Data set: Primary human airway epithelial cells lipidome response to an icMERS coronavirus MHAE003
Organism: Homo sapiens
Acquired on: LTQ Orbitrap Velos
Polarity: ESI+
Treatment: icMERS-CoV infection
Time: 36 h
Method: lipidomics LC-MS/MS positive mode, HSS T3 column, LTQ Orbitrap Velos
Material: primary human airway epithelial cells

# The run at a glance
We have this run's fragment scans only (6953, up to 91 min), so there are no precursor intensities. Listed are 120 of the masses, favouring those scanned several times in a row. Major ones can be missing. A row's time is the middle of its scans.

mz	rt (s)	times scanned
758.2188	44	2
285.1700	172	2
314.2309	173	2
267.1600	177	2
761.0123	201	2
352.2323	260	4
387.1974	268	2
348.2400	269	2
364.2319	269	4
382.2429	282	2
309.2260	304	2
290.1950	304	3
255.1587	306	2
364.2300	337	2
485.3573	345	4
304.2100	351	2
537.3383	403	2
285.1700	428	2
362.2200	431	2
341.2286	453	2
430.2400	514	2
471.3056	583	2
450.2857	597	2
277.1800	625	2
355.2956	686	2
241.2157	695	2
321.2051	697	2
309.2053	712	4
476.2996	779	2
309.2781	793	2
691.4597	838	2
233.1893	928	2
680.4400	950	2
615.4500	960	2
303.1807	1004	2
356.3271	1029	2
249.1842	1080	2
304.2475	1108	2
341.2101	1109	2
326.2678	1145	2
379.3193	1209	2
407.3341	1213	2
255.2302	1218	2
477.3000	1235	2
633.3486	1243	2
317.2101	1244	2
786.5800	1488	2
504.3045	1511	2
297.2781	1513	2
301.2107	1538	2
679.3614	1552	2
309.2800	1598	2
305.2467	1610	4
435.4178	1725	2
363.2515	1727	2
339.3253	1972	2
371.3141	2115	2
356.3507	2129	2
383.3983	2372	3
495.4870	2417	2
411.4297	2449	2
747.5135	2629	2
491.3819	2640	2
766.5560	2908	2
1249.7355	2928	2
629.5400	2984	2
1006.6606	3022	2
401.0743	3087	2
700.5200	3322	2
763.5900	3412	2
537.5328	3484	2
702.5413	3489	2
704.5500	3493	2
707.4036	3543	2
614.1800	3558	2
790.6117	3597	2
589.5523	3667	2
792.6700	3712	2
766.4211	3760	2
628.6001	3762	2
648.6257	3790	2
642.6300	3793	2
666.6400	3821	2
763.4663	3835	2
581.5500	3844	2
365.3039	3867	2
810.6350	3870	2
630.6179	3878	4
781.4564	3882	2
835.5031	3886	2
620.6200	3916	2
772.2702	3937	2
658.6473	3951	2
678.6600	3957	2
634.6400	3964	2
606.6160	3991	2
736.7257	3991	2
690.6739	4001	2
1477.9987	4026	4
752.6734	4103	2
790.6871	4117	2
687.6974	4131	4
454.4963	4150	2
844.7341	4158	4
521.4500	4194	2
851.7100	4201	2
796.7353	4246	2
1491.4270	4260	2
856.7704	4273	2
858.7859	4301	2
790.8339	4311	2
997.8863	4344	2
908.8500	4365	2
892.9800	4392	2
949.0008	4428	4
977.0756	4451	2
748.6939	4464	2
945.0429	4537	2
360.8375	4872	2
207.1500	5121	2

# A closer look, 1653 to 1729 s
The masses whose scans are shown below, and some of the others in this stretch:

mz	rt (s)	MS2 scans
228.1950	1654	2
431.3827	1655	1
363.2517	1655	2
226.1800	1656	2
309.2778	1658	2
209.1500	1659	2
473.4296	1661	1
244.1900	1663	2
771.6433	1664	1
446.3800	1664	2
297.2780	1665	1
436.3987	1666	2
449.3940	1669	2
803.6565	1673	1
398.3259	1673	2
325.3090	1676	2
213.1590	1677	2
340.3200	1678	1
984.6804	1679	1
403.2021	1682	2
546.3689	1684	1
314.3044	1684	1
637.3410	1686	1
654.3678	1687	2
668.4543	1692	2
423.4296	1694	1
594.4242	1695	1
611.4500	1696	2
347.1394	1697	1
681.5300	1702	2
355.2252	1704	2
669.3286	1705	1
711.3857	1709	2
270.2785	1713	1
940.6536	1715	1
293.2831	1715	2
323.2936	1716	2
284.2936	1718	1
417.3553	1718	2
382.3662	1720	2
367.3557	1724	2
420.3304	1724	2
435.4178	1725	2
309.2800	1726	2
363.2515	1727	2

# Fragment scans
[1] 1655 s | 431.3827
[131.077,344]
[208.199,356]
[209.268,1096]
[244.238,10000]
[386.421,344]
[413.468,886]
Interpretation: Ranked ion formulas (unconfirmed): C24H51N2O4+, score 0.09. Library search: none.

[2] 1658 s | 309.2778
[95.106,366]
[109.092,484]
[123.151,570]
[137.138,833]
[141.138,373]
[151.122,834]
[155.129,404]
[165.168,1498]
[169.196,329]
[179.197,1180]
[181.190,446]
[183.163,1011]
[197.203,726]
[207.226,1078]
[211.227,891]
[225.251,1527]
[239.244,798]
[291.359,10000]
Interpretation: The ion is C20H37O2+. This scan alone may not settle the call. Some main peaks are unassigned, so the spectrum may be mixed.

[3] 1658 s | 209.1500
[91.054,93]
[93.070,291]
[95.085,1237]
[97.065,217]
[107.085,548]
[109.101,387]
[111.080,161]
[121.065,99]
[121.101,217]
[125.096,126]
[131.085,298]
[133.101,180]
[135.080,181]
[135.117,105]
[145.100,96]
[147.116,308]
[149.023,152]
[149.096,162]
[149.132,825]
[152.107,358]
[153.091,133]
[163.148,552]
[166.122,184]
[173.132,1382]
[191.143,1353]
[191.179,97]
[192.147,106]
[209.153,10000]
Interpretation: Assigned ions: 191.143 C13H19O+, 173.132 C13H17+, 163.148 C12H19+, 149.132 C11H17+, 107.085 C8H11+, 95.085 C7H11+. The ion is C13H21O2+.

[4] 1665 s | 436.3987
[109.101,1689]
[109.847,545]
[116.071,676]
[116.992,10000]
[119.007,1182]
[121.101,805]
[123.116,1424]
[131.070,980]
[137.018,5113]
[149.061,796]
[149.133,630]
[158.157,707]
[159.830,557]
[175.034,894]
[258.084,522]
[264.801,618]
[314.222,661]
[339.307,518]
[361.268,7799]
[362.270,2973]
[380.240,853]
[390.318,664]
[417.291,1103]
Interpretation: Fragments with one fitting formula: 123.116 C9H15+, 121.101 C9H13+, 116.071 C5H10NO2+, 109.101 C8H13+. No formula scored well. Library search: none.

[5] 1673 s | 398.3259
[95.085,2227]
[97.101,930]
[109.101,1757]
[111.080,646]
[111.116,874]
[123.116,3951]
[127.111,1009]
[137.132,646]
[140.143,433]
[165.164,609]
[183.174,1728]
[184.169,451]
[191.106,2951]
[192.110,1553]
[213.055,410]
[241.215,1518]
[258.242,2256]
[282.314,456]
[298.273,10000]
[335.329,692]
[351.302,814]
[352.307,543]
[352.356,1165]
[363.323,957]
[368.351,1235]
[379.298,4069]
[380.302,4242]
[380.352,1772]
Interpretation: Fragments with one fitting formula: 123.116 C9H15+, 111.116 C8H15+, 109.101 C8H13+, 97.101 C7H13+, 95.085 C7H11+. No formula scored well. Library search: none.

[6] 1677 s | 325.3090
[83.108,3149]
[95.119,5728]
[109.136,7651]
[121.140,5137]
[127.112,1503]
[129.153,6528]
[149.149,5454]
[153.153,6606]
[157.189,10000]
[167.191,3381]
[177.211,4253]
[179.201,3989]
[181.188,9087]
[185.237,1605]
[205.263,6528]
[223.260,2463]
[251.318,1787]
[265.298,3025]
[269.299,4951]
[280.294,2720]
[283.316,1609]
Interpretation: The ion is C21H41O2+. This scan alone may not settle the call. Some main peaks are unassigned, so the spectrum may be mixed.

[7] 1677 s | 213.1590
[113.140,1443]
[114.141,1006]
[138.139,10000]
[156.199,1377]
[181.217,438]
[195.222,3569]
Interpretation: The ion is C11H21N2O2+. This scan alone may not settle the call. Some main peaks are unassigned, so the spectrum may be mixed.

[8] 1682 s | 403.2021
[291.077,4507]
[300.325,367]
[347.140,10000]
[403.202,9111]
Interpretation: Losses from the precursor: C4H8 to 347.140. Peaks explained: 347.140 C19H24O4P+, 291.077 C15H16O4P+. Best ion formula, uncertain: C23H32O4P+.
Chance of each structure for C23H31O4P [M+H]+:
  0.46 Cc1cc2c(c(C(C)(C)C)c1)OP(=O)(O)Oc1c(cc(C)cc1C(C)(C)C)C2
  0.54 something else

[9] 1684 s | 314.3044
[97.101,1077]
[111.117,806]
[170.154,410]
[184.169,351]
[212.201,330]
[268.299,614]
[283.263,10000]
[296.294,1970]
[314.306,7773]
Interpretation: Assigned product ions: 296.294 C19H38NO+, 283.263 C18H35O2+. Likely formula C19H39NO2 ([M+H]+, ion C19H40NO2+).

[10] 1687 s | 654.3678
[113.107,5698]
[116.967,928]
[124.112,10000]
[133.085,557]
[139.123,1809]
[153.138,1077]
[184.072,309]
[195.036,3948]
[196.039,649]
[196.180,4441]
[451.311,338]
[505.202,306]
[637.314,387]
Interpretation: Fragments with one fitting formula: 153.138 C9H17N2+, 139.123 C8H15N2+, 124.112 C8H14N+, 113.107 C6H13N2+. Ranked ion formulas (unconfirmed): C31H52N5O10+, score 0.09. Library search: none.

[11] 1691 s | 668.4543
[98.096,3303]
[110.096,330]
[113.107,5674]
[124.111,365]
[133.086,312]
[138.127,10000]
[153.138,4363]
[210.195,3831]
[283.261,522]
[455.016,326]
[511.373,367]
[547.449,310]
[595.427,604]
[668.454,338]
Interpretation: Fragments with one fitting formula: 153.138 C9H17N2+, 138.127 C9H16N+, 113.107 C6H13N2+, 98.096 C6H12N+. No formula scored well. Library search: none.

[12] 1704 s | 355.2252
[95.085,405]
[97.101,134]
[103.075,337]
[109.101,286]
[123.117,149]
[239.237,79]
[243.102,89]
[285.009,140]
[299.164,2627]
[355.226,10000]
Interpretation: Assigned ions: 299.164 C19H23O3+, 109.101 C8H13+, 103.075 C5H11O2+, 95.085 C7H11+. Best ion formula, uncertain: C23H31O3+.

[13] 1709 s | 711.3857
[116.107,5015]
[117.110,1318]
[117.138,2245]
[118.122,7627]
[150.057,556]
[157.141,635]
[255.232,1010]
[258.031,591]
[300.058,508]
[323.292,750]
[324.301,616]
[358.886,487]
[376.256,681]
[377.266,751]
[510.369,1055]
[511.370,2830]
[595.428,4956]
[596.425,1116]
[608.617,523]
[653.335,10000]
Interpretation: Fragments with one fitting formula: 118.122 C6H16NO+, 117.138 C6H17N2+, 116.107 C6H14NO+. No formula scored well. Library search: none.

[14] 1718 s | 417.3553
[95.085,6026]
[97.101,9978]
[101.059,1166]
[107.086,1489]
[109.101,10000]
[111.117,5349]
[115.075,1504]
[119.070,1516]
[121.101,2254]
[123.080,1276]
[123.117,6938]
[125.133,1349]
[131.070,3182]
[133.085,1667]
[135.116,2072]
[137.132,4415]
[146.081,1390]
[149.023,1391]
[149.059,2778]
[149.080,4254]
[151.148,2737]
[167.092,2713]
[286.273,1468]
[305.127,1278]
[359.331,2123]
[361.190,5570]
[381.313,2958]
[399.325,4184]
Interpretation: Fragments with one fitting formula: 123.117 C9H15+, 111.117 C8H15+, 109.101 C8H13+, 97.101 C7H13+, 95.085 C7H11+. Ranked ion formulas (unconfirmed): C24H49O5+, score 0.64. The first would be C24H48O5 as [M+H]+. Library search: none.

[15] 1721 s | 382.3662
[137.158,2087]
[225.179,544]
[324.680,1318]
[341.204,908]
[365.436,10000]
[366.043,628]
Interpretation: Best ion formula, uncertain: C24H48NO2+. Some main peaks are unassigned, so the spectrum may be mixed.

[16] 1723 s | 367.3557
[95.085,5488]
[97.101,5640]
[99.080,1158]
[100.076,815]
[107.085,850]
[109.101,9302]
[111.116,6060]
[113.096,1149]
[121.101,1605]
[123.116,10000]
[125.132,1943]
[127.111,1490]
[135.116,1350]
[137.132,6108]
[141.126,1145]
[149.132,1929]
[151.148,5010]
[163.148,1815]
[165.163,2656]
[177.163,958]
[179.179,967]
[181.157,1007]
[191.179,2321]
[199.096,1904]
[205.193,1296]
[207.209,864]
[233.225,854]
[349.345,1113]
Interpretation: Assigned ions: 137.132 C10H17+, 123.116 C9H15+, 111.116 C8H15+, 109.101 C8H13+, 97.101 C7H13+, 95.085 C7H11+. The ion is C24H47O2+.

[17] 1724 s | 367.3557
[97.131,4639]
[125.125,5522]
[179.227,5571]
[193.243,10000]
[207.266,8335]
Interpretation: Likely formula C24H46O2 ([M+H]+, ion C24H47O2+). Some main peaks are unassigned, so the spectrum may be mixed.

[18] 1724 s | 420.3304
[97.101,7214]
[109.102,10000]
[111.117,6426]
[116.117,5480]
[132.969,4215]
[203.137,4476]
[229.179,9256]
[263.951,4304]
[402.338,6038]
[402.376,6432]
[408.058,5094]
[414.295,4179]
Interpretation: Best ion formula, uncertain: C22H46NO6+.

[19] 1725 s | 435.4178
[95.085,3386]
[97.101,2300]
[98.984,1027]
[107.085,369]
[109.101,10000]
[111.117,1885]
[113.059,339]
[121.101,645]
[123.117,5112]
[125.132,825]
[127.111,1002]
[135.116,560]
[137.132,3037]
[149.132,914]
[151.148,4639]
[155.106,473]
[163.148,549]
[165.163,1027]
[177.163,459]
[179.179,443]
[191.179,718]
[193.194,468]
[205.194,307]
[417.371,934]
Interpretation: Fragments with one fitting formula: 151.148 C11H19+, 137.132 C10H17+, 123.117 C9H15+, 109.101 C8H13+, 95.085 C7H11+. Ranked ion formulas (unconfirmed): C29H55O2+, score 0.89. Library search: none.

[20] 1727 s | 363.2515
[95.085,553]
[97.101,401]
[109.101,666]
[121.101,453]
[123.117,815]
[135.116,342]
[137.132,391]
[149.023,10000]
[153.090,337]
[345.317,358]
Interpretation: Fragments: 149.023 C8H5O3+, 123.117 C9H15+. Likely formula C22H34O4 ([M+H]+, ion C22H35O4+).

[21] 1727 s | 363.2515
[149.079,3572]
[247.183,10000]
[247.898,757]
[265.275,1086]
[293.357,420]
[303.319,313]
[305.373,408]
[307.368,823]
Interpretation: The ion is C22H35O4+. This scan alone may not settle the call. Some main peaks are unassigned, so the spectrum may be mixed.

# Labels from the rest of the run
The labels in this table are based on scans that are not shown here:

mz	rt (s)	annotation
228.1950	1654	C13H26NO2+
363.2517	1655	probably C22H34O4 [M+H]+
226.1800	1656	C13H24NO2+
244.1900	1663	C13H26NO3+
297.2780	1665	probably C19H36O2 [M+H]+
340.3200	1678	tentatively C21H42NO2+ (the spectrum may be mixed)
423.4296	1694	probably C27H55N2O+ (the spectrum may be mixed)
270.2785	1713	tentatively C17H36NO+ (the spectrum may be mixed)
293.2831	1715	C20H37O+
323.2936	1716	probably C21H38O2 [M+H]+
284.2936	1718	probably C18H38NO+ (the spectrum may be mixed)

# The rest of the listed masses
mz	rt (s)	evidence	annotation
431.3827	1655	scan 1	unknown
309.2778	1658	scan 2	probably C20H37O2+ (the spectrum may be mixed)
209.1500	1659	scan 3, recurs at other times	C13H21O2+ (perhaps background, or a peak's tail)
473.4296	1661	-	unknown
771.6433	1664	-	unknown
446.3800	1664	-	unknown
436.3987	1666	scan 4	unknown
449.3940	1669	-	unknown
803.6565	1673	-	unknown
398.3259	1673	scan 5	unknown
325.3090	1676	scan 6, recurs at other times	probably C21H41O2+ (the spectrum may be mixed) (perhaps background, or a peak's tail)
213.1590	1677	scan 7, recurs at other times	probably C11H21N2O2+ (the spectrum may be mixed) (perhaps background, or a peak's tail)
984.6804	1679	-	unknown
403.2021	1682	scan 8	tentatively C23H32O4P+
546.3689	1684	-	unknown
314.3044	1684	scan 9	probably C19H39NO2 [M+H]+
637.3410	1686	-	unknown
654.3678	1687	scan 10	unknown
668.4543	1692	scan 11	unknown
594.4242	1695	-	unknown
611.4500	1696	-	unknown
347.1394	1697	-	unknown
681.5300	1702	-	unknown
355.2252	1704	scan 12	tentatively C23H31O3+
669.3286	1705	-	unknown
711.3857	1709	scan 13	unknown
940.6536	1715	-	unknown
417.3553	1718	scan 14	unknown
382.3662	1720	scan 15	tentatively C24H48NO2+ (the spectrum may be mixed)
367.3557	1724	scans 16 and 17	probably C24H46O2 [M+H]+ (the spectrum may be mixed)
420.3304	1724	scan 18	tentatively C22H46NO6+
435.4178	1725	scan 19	unknown
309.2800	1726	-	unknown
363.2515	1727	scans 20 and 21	probably C22H34O4 [M+H]+